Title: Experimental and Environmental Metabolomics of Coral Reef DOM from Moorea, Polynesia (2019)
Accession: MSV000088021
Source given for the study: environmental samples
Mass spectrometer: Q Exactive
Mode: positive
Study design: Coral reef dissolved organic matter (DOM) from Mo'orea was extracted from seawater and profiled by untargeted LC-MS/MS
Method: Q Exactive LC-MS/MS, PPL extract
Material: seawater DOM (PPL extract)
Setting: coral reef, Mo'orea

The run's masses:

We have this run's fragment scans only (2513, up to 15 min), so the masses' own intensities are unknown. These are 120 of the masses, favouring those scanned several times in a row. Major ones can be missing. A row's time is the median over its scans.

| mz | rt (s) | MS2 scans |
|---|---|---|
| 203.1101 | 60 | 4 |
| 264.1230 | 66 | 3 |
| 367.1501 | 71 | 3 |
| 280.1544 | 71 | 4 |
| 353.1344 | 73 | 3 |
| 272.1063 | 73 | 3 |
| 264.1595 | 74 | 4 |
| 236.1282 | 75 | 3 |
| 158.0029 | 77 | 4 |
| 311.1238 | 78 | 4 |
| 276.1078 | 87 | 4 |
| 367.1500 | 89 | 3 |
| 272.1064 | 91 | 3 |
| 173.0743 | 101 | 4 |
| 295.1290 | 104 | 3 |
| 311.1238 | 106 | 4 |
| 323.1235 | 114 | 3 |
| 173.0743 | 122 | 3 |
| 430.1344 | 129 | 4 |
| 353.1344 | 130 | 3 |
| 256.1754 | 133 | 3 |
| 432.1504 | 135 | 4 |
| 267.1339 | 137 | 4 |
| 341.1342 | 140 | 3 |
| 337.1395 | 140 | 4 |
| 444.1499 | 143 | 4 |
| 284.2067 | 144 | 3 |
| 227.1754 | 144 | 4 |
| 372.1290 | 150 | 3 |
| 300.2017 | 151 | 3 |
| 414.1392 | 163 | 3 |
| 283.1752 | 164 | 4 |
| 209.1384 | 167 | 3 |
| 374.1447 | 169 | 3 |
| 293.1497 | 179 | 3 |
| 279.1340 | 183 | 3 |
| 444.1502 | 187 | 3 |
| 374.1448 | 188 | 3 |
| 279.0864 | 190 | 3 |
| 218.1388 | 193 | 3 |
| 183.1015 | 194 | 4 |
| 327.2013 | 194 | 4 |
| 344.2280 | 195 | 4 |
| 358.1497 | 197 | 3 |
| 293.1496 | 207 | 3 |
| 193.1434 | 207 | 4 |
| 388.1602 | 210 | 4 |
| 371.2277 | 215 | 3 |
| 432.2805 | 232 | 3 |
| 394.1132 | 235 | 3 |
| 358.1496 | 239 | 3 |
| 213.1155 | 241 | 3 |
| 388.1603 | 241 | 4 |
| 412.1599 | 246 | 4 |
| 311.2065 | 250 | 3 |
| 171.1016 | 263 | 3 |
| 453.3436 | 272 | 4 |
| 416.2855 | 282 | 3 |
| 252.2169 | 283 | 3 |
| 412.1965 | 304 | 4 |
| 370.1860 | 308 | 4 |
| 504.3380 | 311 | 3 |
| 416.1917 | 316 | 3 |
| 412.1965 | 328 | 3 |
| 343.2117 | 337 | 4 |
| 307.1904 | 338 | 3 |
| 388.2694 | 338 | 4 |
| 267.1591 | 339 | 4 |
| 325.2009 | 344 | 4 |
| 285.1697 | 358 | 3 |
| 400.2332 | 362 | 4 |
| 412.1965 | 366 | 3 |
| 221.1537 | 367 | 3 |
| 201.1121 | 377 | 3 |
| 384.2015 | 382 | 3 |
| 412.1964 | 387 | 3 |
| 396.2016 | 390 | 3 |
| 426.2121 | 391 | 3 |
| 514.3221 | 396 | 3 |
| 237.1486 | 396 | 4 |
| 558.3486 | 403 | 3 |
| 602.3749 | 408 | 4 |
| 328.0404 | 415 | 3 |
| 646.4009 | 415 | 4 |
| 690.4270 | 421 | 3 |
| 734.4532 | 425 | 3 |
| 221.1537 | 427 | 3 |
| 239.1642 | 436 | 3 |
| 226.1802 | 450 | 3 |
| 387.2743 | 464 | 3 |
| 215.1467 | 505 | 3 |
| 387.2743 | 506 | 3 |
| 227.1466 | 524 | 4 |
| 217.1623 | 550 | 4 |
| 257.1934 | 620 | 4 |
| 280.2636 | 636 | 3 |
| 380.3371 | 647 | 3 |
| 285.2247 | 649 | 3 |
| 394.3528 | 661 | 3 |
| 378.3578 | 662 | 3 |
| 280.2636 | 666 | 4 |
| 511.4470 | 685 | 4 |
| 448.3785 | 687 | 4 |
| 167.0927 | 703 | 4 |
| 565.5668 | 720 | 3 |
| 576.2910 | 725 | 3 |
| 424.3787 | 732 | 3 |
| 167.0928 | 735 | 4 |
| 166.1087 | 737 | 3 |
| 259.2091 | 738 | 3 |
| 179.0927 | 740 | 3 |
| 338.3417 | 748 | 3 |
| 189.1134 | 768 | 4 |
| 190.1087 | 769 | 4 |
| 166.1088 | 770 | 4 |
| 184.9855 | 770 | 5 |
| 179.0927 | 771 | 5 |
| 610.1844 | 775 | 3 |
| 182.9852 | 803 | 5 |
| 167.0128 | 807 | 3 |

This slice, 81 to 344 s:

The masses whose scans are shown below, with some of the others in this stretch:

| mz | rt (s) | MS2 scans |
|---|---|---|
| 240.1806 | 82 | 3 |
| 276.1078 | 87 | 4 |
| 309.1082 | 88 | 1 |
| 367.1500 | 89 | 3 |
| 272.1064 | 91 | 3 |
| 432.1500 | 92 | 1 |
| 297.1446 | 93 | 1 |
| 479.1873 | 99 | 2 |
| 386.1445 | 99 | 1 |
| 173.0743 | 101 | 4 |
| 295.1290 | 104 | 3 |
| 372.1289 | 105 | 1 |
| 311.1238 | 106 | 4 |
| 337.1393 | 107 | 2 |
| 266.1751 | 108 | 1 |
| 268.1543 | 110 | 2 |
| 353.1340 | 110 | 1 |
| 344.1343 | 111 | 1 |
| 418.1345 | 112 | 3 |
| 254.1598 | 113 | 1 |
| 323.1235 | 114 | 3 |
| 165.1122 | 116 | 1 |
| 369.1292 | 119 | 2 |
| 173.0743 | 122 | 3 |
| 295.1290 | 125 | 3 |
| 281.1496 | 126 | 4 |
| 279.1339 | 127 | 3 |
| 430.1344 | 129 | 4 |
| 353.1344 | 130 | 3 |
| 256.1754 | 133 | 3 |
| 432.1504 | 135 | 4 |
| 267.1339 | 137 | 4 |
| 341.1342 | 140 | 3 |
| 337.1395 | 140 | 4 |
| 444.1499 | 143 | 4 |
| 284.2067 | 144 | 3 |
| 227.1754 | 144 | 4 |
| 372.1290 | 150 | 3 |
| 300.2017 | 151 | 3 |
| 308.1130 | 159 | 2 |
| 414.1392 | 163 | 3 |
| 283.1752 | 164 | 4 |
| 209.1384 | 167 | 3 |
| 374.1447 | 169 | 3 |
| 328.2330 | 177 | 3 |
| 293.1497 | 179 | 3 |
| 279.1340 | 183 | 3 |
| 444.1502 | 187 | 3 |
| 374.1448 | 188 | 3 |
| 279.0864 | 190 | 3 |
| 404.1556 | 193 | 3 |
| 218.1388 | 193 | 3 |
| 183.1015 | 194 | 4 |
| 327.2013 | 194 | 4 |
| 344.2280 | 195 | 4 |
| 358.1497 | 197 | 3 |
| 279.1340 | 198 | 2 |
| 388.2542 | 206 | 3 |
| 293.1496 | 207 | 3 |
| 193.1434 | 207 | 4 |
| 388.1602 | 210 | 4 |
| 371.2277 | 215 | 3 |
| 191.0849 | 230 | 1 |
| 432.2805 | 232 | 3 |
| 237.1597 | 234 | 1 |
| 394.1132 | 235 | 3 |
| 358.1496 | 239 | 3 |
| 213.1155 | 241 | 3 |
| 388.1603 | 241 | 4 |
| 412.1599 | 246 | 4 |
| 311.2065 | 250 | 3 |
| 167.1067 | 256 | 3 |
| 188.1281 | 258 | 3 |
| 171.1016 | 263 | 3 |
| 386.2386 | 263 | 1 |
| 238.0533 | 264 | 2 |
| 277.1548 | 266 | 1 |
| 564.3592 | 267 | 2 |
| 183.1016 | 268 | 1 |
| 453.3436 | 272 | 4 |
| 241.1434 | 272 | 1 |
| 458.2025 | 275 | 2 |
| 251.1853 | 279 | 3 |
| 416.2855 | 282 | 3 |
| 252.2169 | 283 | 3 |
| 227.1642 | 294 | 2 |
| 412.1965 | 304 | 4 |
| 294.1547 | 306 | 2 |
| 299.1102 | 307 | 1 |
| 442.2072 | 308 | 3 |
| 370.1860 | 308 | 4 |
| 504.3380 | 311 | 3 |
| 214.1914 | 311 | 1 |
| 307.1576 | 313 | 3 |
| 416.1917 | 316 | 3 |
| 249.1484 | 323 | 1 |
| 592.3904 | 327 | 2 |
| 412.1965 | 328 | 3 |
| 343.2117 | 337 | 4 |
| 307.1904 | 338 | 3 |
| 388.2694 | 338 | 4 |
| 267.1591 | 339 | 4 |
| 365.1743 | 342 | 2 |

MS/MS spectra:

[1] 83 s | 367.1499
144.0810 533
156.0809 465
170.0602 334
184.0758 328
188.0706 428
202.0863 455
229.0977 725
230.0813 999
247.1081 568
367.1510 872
Formula candidates: C17H23N2O7+, score 0.92. If right, neutral C17H22N2O7, [M+H]+. Under C17H23N2O7+: assigned product ions: 247.1081 C13H15N2O3+, 230.0813 C13H12NO3+, 229.0977 C13H13N2O2+, 202.0863 C12H12NO2+, 188.0706 C11H10NO2+, 184.0758 C12H10NO+, 170.0602 C11H8NO+, 156.0809 C11H10N+, 144.0810 C10H10N+.

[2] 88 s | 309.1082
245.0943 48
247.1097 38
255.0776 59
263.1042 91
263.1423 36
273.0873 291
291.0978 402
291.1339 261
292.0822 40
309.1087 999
Ion C14H17N2O6+, likely [M+H]+ of C14H16N2O6; structure open.
Peaks:
  273.0873 = C14H13N2O4+ (2 H2O lost)
  291.0978 = C14H15N2O5+ (H2O lost)
  292.0822 = C14H14NO6+ (NH3 lost)
  309.1087 = C14H17N2O6+ precursor

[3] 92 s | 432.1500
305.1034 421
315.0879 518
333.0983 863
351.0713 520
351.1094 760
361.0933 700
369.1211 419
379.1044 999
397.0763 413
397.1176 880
Ion C18H26NO11+, likely [M+NH4]+ of C18H22O11; structure open.

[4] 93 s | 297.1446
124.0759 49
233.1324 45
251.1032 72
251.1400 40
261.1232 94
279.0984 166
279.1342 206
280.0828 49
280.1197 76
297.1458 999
Best ion formula, uncertain: C14H21N2O5+.
Peaks:
  124.0759 = C7H10NO+
  251.1032 = C12H15N2O4+ (C2H6O lost)
  251.1400 = C13H19N2O3+ (CH2O2 lost)
  261.1232 = C14H17N2O3+ (2 H2O lost)
  279.1342 = C14H19N2O4+ (H2O lost)
  297.1458 = C14H21N2O5+ precursor

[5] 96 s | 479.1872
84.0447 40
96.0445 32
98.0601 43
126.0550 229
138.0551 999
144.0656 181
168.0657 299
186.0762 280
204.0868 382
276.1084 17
[M+H-H2O]+ of C19H32N2O13; probably (NAG)(NAM)-None, CC(=O)NC1C(OC2C(CO)OC(O)C(NC(C)=O)C2OC(C)C(=O)O)OC(CO)C(O)C1O or a near isomer. Likely class: Organooxygen compounds.
Chance of each structure:
  (NAG)(NAM)-None, CC(=O)NC1C(OC2C(CO)OC(O)C(NC(C)=O)C2OC(C)C(=O)O)OC(CO)C(O)C1O as [M+H-H2O]+: 48%
  (NAG)(anNAM)-None, CC(=O)NC1C(OC2C3COC(O3)C(NC(C)=O)C2OC(C)C(=O)O)OC(CO)C(O)C1O as [M+H]+: 7%
  beta-MurNAc-(1->4)-GlcpNAc, CC(=O)NC1C(O)OC(CO)C(OC2OC(CO)C(O)C(OC(C)C(=O)O)C2NC(C)=O)C1O as [M+H-H2O]+: 7%
  CC(=O)NC1C(OC(=O)C(C)OC2C(O)C(CO)OC(O)C2NC(C)=O)OC(CO)C(O)C1O as [M+H-H2O]+: 3%
  other: 35%
Peaks:
  98.0601 = C5H8NO+
  126.0550 = C6H8NO2+
  138.0551 = C7H8NO2+
  144.0656 = C6H10NO3+
  168.0657 = C8H10NO3+
  186.0762 = C8H12NO4+
  204.0868 = C8H14NO5+

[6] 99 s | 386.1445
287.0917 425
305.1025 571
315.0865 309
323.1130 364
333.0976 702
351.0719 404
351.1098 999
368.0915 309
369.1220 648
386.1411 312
Ion C17H24NO9+, likely [M+NH4]+ of C17H20O9; structure open.
Peaks:
  287.0917 = C16H15O5+
  305.1025 = C16H17O6+
  315.0865 = C17H15O6+
  323.1130 = C16H19O7+ (CH5NO2 lost)
  333.0976 = C17H17O7+ (2 H2O + NH3 lost)
  386.1411 = C17H24NO9+ precursor

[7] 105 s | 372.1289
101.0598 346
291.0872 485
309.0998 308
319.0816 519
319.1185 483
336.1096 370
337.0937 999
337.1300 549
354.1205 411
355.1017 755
The ion is C16H22NO9+.
Peaks:
  101.0598 = C5H9O2+
  291.0872 = C15H15O6+
  319.0816 = C16H15O7+ (2 H2O + NH3 lost)
  355.1017 = C16H19O9+ (NH3 lost)

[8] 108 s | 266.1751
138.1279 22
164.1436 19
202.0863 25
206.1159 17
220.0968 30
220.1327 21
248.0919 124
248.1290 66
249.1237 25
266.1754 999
The ion is C15H24NO3+. A better scan would help confirm this.

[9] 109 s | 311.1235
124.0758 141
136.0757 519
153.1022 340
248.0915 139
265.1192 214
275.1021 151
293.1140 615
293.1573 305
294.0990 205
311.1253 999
Ion C14H19N2O6+, likely [M+H]+ of C14H18N2O6; structure open.
Peaks:
  124.0758 = C7H10NO+
  136.0757 = C8H10NO+
  153.1022 = C8H13N2O+
  248.0915 = C13H14NO4+ (CH5NO2 lost)
  265.1192 = C13H17N2O4+ (CH2O2 lost)
  275.1021 = C14H15N2O4+ (2 H2O lost)
  293.1140 = C14H17N2O5+ (H2O lost)
  311.1253 = C14H19N2O6+ precursor

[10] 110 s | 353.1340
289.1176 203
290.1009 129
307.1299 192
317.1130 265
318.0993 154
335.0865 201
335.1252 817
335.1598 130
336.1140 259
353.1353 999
Best ion formula, uncertain: C16H21N2O7+.

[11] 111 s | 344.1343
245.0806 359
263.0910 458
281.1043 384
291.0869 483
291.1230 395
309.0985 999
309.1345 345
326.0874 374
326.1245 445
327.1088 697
The ion is C15H22NO8+.
Peaks:
  245.0806 = C14H13O4+
  263.0910 = C14H15O5+
  291.0869 = C15H15O6+ (2 H2O + NH3 lost)
  326.1245 = C15H20NO7+ (H2O lost)

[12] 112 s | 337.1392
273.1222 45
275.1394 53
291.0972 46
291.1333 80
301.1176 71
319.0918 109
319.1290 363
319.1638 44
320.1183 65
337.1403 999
Ion C16H21N2O6+, likely [M+H]+ of C16H20N2O6; structure open.
Peaks:
  275.1394 = C15H19N2O3+ (CH2O3 lost)
  291.0972 = C14H15N2O5+ (C2H6O lost)
  291.1333 = C15H19N2O4+ (CH2O2 lost)
  301.1176 = C16H17N2O4+ (2 H2O lost)
  319.1290 = C16H19N2O5+ (H2O lost)
  337.1403 = C16H21N2O6+ precursor

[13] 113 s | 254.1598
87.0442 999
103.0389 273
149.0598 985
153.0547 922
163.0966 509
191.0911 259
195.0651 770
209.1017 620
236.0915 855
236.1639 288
The ion is C10H24NO6+. A better scan would help confirm this.

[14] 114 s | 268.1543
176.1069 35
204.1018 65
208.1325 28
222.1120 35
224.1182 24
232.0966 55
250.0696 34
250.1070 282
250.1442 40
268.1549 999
The ion is C14H22NO4+.

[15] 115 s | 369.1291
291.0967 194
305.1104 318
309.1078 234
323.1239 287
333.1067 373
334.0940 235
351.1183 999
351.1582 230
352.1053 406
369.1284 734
The ion is C16H21N2O8+. A better scan would help confirm this.
Peaks:
  305.1104 = C12H19NO8+•
  309.1078 = C14H17N2O6+ (C2H4O2 lost)
  323.1239 = C15H19N2O6+ (CH2O2 lost)
  351.1183 = C16H19N2O7+ (H2O lost)
  369.1284 = C16H21N2O8+ precursor

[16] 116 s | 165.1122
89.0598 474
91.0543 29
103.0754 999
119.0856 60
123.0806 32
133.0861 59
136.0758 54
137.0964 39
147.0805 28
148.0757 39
Likely Triethylene glycol monomethyl ether, COCCOCCOCCO (C7H16O4, [M+H]+).
Chance of each structure for C7H16O4 [M+H]+:
  Triethylene glycol monomethyl ether, COCCOCCOCCO: 73%
  other: 27%
Peaks:
  89.0598 = C4H9O2+ (C3H8O2 lost)
  103.0754 = C5H11O2+ (C2H6O2 lost)
  133.0861 = C6H13O3+ (CH4O lost)

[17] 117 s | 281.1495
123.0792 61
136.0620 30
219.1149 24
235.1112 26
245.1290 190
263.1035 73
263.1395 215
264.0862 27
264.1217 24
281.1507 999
The ion is C14H21N2O4+. A better scan would help confirm this.
Peaks:
  245.1290 = C14H17N2O2+ (2 H2O lost)
  263.1395 = C14H19N2O3+ (H2O lost)
  281.1507 = C14H21N2O4+ precursor

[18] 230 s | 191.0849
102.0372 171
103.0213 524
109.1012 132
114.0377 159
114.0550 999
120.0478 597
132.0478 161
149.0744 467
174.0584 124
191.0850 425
The ion is C7H15N2O2S+. Likely class: Carboxylic acids and derivatives.
Peaks:
  102.0372 = C4H8NS+ (C3H7NO2 lost)
  103.0213 = C4H7OS+ (C3H8N2O lost)
  114.0377 = C5H8NS+ (C2H7NO2 lost)
  114.0550 = C5H8NO2+ (C2H7NS lost)
  120.0478 = C4H10NOS+ (C3H5NO lost)
  132.0478 = C5H10NOS+ (C2H5NO lost)
  149.0744 = C5H13N2OS+ (C2H2O lost)
  174.0584 = C7H12NO2S+ (NH3 lost)
  191.0850 = C7H15N2O2S+ precursor

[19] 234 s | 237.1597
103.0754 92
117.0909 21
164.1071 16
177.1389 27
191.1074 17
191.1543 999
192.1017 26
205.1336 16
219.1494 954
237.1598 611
Ion C13H21N2O2+, likely [M+H]+ of C13H20N2O2; structure open.
Peaks:
  103.0754 = C5H11O2+
  191.1543 = C12H19N2+ (CH2O2 lost)
  219.1494 = C13H19N2O+ (H2O lost)
  237.1598 = C13H21N2O2+ precursor

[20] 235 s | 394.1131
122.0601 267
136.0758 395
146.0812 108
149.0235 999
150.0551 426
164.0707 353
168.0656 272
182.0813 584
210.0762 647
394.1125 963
Ion C18H20NO9+, likely [M+H]+ of C18H19NO9; structure open.
Peaks:
  122.0601 = C7H8NO+
  136.0758 = C8H10NO+
  146.0812 = C6H12NO3+
  149.0235 = C8H5O3+
  150.0551 = C8H8NO2+
  164.0707 = C9H10NO2+
  168.0656 = C8H10NO3+
  182.0813 = C9H12NO3+
  210.0762 = C10H12NO4+
  394.1125 = C18H20NO9+ precursor

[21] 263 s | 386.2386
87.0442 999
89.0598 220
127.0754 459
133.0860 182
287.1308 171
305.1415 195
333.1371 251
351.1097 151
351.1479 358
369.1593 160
Ion C16H36NO9+, likely [M+NH4]+ of C16H32O9; structure open.
Peaks:
  87.0442 = C4H7O2+
  89.0598 = C4H9O2+
  127.0754 = C7H11O2+
  133.0860 = C6H13O3+

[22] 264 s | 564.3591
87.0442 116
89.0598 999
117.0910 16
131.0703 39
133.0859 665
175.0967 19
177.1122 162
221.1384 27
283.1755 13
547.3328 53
Neutral formula C24H50O13 ([M+NH4]+); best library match dodecaethylene glycol, SMILES OCCOCCOCCOCCOCCOCCOCCOCCOCCOCCOCCOCCO. Compound class: Organooxygen compounds.
Peaks:
  87.0442 = C4H7O2+
  89.0598 = C4H9O2+
  117.0910 = C6H13O2+
  131.0703 = C6H11O3+
  133.0859 = C6H13O3+
  175.0967 = C8H15O4+
  177.1122 = C8H17O4+
  221.1384 = C10H21O5+
  547.3328 = C24H51O13+ (NH3 lost)

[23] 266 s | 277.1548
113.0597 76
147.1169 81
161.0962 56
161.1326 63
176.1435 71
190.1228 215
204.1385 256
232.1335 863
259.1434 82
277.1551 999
Ion C15H21N2O3+, likely [M+H]+ of C15H20N2O3; structure open.
Peaks:
  113.0597 = C6H9O2+
  147.1169 = C11H15+
  161.0962 = C11H13O+
  161.1326 = C12H17+
  176.1435 = C12H18N+
  190.1228 = C12H16NO+ (C3H5NO2 lost)
  204.1385 = C13H18NO+ (C2H3NO2 lost)
  232.1335 = C14H18NO2+ (CH3NO lost)
  259.1434 = C15H19N2O2+ (H2O lost)
  277.1551 = C15H21N2O3+ precursor

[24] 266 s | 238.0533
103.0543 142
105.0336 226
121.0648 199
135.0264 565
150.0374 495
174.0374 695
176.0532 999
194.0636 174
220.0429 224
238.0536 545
Ion C11H12NO3S+, likely [M+H]+ of C11H11NO3S; structure open.
Peaks:
  103.0543 = C8H7+
  105.0336 = C7H5O+
  121.0648 = C8H9O+
  135.0264 = C8H7S+
  150.0374 = C8H8NS+ (C3H4O3 lost)
  174.0374 = C10H8NS+ (CH2O2 + H2O lost)
  176.0532 = C10H10NS+ (CH2O3 lost)
  194.0636 = C10H12NOS+ (CO2 lost)
  220.0429 = C11H10NO2S+ (H2O lost)
  238.0536 = C11H12NO3S+ precursor

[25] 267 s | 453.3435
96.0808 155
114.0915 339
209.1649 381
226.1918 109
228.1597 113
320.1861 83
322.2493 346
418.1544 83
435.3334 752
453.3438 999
The ion is C24H45N4O4+. Likely class: Lactams.
Peaks:
  96.0808 = C6H10N+
  114.0915 = C6H12NO+
  209.1649 = C12H21N2O+
  226.1918 = C12H24N3O+
  228.1597 = C12H22NO3+
  322.2493 = C18H32N3O2+
  435.3334 = C24H43N4O3+ (H2O lost)
  453.3438 = C24H45N4O4+ precursor

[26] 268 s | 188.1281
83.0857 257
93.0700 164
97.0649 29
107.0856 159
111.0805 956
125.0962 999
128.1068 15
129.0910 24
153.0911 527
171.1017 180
The ion is C9H18NO3+. Likely class: Lactones.
Peaks:
  83.0857 = C6H11+
  93.0700 = C7H9+
  107.0856 = C8H11+
  111.0805 = C7H11O+ (C2H7NO2 lost)
  125.0962 = C8H13O+ (CH5NO2 lost)
  153.0911 = C9H13O2+ (H2O + NH3 lost)
  171.1017 = C9H15O3+ (NH3 lost)

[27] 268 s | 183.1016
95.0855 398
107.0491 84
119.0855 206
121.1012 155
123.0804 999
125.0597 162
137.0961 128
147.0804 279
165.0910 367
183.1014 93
Level 3: related to the [M+H]+ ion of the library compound, COc1ccc(OC)c(CCN)c1, with +O -HN (+0.9840 Da). (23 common, 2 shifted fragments) Likely C10H14O3, observed as [M+H]+. The scaffold is a hypothesis.
Peaks:
  95.0855 = C7H11+ (C3H4O3 lost)
  119.0855 = C9H11+ (CH2O2 + H2O lost)
  121.1012 = C9H13+ (CH2O3 lost)
  123.0804 = C8H11O+ (C2H4O2 lost)
  125.0597 = C7H9O2+ (C3H6O lost)
  137.0961 = C9H13O+ (CH2O2 lost)
  147.0804 = C10H11O+ (2 H2O lost)
  165.0910 = C10H13O2+ (H2O lost)
  183.1014 = C10H15O3+ precursor

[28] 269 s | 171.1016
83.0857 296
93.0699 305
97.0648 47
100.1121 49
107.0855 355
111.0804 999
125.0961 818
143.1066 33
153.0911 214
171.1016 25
The ion is C9H15O3+. Likely class: Lactones.
Peaks:
  83.0857 = C6H11+ (C3H4O3 lost)
  93.0699 = C7H9+ (C2H6O3 lost)
  97.0648 = C6H9O+ (C3H6O2 lost)
  107.0855 = C8H11+ (CH2O2 + H2O lost)
  111.0804 = C7H11O+ (C2H4O2 lost)
  125.0961 = C8H13O+ (CH2O2 lost)
  153.0911 = C9H13O2+ (H2O lost)
  171.1016 = C9H15O3+ precursor

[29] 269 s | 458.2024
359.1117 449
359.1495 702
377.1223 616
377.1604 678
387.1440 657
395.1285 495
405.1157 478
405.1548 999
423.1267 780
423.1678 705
The ion is C21H32NO10+.
Peaks:
  359.1117 = C19H19O7+
  359.1495 = C20H23O6+
  377.1223 = C19H21O8+
  377.1604 = C20H25O7+
  387.1440 = C21H23O7+
  405.1548 = C21H25O8+ (2 H2O + NH3 lost)

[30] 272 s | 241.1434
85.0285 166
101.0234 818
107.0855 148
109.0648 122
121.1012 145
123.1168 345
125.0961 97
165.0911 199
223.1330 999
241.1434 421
Ion C13H21O4+, likely [M+H]+ of C13H20O4; structure open.
Peaks:
  85.0285 = C4H5O2+
  101.0234 = C4H5O3+
  107.0855 = C8H11+
  109.0648 = C7H9O+
  121.1012 = C9H13+
  123.1168 = C9H15+
  125.0961 = C8H13O+
  165.0911 = C10H13O2+ (C3H8O2 lost)
  223.1330 = C13H19O3+ (H2O lost)
  241.1434 = C13H21O4+ precursor

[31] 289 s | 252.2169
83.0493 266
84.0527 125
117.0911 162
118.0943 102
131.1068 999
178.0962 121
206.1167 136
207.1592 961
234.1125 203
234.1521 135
Best ion formula, uncertain: C12H30NO4+.
Peaks:
  83.0493 = C5H7O+
  117.0911 = C6H13O2+
  131.1068 = C7H15O2+
  207.1592 = C10H23O4+ (C2H7N lost)

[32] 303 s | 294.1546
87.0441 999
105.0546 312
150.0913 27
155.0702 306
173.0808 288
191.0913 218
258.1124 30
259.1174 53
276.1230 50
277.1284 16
Tentatively 3R-[3R-(3R-Hydroxybutyryloxy)-butyryloxy)buteric acid, CC(O)CC(=O)OC(C)CC(=O)OC(C)CC(=O)O (C12H20O7, [M+NH4]+). Likely class: Carboxylic acids and derivatives.
Chance of each structure for C12H20O7 [M+NH4]+:
  3R-[3R-(3R-Hydroxybutyryloxy)-butyryloxy)buteric acid, CC(O)CC(=O)OC(C)CC(=O)OC(C)CC(=O)O: 70%
  other: 30%
Peaks:
  87.0441 = C4H7O2+
  105.0546 = C4H9O3+
  155.0702 = C8H11O3+
  173.0808 = C8H13O4+
  191.0913 = C8H15O5+
  259.1174 = C12H19O6+ (H2O + NH3 lost)

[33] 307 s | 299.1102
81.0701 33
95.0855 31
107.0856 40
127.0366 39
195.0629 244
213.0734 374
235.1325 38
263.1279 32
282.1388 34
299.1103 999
Comes out with scan 32, and the two masses fit one molecule, C12H20O7, as [M+NH4]+ there and [M+Na]+ here. So this ion is probably C12H20NaO7+.
Chance of each structure for C12H20O7 [M+Na]+:
  3R-[3R-(3R-Hydroxybutyryloxy)-butyryloxy)buteric acid, CC(O)CC(=O)OC(C)CC(=O)OC(C)CC(=O)O: 49%
  other: 51%
Peaks:
  81.0701 = C6H9+
  95.0855 = C7H11+
  107.0856 = C8H11+
  127.0366 = C4H8NaO3+
  195.0629 = C8H12NaO4+
  213.0734 = C8H14NaO5+ (C4H6O2 lost)
  299.1103 = C12H20NaO7+ precursor

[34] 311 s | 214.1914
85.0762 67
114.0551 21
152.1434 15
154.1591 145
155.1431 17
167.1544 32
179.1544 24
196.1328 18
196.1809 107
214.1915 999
Ion C11H24N3O+, likely [M+H]+ of C11H23N3O; structure open.
Peaks:
  85.0762 = C4H9N2+
  152.1434 = C10H18N+ (CH6N2O lost)
  154.1591 = C10H20N+ (CH4N2O lost)
  155.1431 = C10H19O+ (CH5N3 lost)
  167.1544 = C10H19N2+ (CH5NO lost)
  179.1544 = C11H19N2+ (H2O + NH3 lost)
  196.1809 = C11H22N3+ (H2O lost)
  214.1915 = C11H24N3O+ precursor

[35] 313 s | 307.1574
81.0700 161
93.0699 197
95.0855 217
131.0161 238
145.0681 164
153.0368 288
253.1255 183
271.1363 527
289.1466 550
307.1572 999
Level 4: C14H27O5S+.
Peaks:
  81.0700 = C6H9+
  93.0699 = C7H9+
  95.0855 = C7H11+
  131.0161 = C5H7O2S+
  145.0681 = C7H13OS+
  153.0368 = C8H9OS+
  253.1255 = C14H21O2S+ (3 H2O lost)
  271.1363 = C14H23O3S+ (2 H2O lost)
  289.1466 = C14H25O4S+ (H2O lost)
  307.1572 = C14H27O5S+ precursor

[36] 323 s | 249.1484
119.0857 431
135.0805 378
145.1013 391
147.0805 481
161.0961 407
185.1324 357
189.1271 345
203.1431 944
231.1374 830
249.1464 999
[M+H]+ of C15H20O3. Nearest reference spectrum Terrecyclic Acid, C=C1C(=O)CC2C3CCC(C(=O)O)C12CC3(C)C; the fit is partial, so an isomer is as likely. Ambiguous: Damsin (C=C1C(=O)OC2C1CCC(C)C1CCC(=O)C12C) fits too. Compound class: Lipids and lipid-like molecules / Prenol lipids.
Peaks:
  119.0857 = C9H11+
  145.1013 = C11H13+
  147.0805 = C10H11O+
  161.0961 = C11H13O+ (C4H8O2 lost)
  185.1324 = C14H17+ (CH2O2 + H2O lost)
  189.1271 = C13H17O+ (C2H4O2 lost)
  203.1431 = C14H19O+ (CH2O2 lost)
  231.1374 = C15H19O2+ (H2O lost)
  249.1464 = C15H21O3+ precursor

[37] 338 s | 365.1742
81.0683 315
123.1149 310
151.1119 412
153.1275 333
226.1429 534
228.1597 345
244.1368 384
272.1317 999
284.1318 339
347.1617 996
Ion C15H29N2O6S+, likely [M+H]+ of C15H28N2O6S; structure open.
Peaks:
  151.1119 = C10H15O+
  153.1275 = C10H17O+
  226.1429 = C12H20NO3+
  228.1597 = C12H22NO3+
  244.1368 = C12H22NO2S+
  272.1317 = C13H22NO3S+ (C2H7NO3 lost)
  284.1318 = C14H22NO3S+

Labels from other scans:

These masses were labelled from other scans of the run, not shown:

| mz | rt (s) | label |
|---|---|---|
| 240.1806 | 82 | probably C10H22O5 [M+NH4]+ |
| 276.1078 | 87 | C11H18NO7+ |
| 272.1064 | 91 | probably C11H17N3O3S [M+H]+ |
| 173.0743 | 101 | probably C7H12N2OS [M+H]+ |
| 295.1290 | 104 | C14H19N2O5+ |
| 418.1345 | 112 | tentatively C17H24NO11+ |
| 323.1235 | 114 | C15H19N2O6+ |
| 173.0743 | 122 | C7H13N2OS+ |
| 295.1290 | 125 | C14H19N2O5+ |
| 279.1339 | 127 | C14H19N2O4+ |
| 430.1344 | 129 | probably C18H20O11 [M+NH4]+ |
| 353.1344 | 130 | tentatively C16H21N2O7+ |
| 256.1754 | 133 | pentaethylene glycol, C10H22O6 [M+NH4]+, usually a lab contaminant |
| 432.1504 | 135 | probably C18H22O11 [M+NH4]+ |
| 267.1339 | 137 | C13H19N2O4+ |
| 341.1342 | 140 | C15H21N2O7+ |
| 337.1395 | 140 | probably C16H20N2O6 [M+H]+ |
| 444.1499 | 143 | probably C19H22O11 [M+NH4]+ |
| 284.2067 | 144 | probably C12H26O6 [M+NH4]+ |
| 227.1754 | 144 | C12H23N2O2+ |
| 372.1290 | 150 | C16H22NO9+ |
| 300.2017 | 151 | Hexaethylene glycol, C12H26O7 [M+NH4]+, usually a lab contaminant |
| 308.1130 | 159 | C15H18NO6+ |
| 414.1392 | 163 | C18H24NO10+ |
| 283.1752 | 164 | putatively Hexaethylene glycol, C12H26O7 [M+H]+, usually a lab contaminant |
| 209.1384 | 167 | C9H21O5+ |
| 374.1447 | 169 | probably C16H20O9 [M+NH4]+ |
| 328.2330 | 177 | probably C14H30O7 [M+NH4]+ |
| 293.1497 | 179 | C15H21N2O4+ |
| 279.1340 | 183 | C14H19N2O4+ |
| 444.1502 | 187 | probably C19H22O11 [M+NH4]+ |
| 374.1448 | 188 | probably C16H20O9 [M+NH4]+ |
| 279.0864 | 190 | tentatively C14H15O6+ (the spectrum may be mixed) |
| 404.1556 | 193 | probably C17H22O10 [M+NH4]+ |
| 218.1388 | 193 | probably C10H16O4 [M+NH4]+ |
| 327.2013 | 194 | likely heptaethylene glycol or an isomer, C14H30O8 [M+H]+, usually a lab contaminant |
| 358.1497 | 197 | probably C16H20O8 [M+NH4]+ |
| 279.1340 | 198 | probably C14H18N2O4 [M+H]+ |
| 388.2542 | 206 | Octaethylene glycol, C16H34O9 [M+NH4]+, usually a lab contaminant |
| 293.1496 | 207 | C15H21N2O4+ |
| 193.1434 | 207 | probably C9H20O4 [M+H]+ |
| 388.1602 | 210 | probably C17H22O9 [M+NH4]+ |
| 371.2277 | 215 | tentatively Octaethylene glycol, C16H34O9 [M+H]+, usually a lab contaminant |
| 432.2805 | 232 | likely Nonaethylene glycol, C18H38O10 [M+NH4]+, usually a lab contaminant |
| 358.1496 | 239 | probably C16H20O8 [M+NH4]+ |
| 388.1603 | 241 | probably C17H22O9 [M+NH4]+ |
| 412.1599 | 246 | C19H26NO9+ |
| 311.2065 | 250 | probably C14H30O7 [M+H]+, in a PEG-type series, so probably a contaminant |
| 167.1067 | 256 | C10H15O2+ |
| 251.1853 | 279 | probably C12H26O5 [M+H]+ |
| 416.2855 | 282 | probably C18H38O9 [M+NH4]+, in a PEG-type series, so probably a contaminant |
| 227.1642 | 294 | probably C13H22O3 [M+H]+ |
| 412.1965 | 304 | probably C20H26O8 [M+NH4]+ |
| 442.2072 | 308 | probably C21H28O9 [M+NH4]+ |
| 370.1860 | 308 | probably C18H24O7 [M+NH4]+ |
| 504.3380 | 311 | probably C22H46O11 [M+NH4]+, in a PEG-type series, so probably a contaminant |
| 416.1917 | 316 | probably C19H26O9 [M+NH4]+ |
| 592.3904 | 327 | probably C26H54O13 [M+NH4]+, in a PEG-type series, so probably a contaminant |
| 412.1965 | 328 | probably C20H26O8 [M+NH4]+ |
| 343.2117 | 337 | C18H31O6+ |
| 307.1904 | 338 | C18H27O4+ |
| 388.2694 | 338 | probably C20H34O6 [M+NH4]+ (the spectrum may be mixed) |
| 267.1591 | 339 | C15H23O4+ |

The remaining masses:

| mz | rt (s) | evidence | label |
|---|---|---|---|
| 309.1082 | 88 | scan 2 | probably C14H16N2O6 [M+H]+ |
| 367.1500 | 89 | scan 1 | not assigned |
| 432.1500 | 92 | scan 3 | probably C18H22O11 [M+NH4]+ |
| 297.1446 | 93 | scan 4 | tentatively C14H21N2O5+ |
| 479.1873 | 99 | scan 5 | likely (NAG)(NAM)-None or an isomer, C19H32N2O13 [M+H-H2O]+ |
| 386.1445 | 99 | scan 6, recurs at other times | probably C17H20O9 [M+NH4]+ (perhaps background, or a peak's tail) |
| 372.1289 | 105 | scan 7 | C16H22NO9+ |
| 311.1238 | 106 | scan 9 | probably C14H18N2O6 [M+H]+ |
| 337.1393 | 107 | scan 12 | probably C16H20N2O6 [M+H]+ |
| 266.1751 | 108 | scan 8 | probably C15H24NO3+ |
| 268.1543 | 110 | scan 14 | probably C14H22NO4+ |
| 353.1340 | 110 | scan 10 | tentatively C16H21N2O7+ |
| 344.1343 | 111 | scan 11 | C15H22NO8+ |
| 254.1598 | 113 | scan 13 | probably C10H24NO6+ |
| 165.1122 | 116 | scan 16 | likely Triethylene glycol monomethyl ether, C7H16O4 [M+H]+, usually a lab contaminant |
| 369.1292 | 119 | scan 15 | probably C16H21N2O8+ |
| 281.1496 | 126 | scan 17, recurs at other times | probably C14H21N2O4+ (perhaps background, or a peak's tail) |
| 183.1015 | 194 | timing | probably [M+H-H2O]+ of the molecule that gives 218.1388 (C10H16O4) |
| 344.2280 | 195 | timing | probably [M+NH4]+ of the molecule that gives 327.2013 (likely heptaethylene glycol or an isomer), usually a lab contaminant |
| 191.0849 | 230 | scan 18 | C7H15N2O2S+ |
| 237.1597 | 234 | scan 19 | probably C13H20N2O2 [M+H]+ |
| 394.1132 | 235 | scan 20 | probably C18H19NO9 [M+H]+ |
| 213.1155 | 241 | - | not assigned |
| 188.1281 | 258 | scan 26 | C9H18NO3+ |
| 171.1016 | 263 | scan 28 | C9H15O3+ |
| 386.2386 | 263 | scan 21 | probably C16H32O9 [M+NH4]+ |
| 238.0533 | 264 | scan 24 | probably C11H11NO3S [M+H]+ |
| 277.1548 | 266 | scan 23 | probably C15H20N2O3 [M+H]+ |
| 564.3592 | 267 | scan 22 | putatively dodecaethylene glycol, C24H50O13 [M+NH4]+, usually a lab contaminant |
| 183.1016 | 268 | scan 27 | probably C10H14O3 [M+H]+ |
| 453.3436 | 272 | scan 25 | C24H45N4O4+ |
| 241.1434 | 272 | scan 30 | probably C13H20O4 [M+H]+ |
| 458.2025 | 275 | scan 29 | C21H32NO10+ |
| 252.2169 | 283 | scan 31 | tentatively C12H30NO4+ |
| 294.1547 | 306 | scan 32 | tentatively 3R-[3R-(3R-Hydroxybutyryloxy)-butyryloxy)buteric acid, C12H20O7 [M+NH4]+ |
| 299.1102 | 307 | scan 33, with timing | probably [M+Na]+ of the molecule that gives 294.1547 (C12H20O7) |
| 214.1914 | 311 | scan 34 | probably C11H23N3O [M+H]+ |
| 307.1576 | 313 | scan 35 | C14H27O5S+ |
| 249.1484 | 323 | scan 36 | tentatively Terrecyclic Acid or an isomer, C15H20O3 [M+H]+ |
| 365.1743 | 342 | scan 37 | probably C15H28N2O6S [M+H]+ |

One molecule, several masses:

- At 193 s, 2 masses probably come from one molecule, C10H16O4: 218.1388 [M+NH4]+ and 183.1015 [M+H-H2O]+.
- At 194 s, 2 masses probably come from one molecule, likely heptaethylene glycol or an isomer (C14H30O8), usually a lab contaminant: 327.2013 [M+H]+ and 344.2280 [M+NH4]+.
- At 306 s, 2 masses probably come from one molecule, tentatively 3R-[3R-(3R-Hydroxybutyryloxy)-butyryloxy)buteric acid (C12H20O7): 294.1547 [M+NH4]+ and 299.1102 [M+Na]+.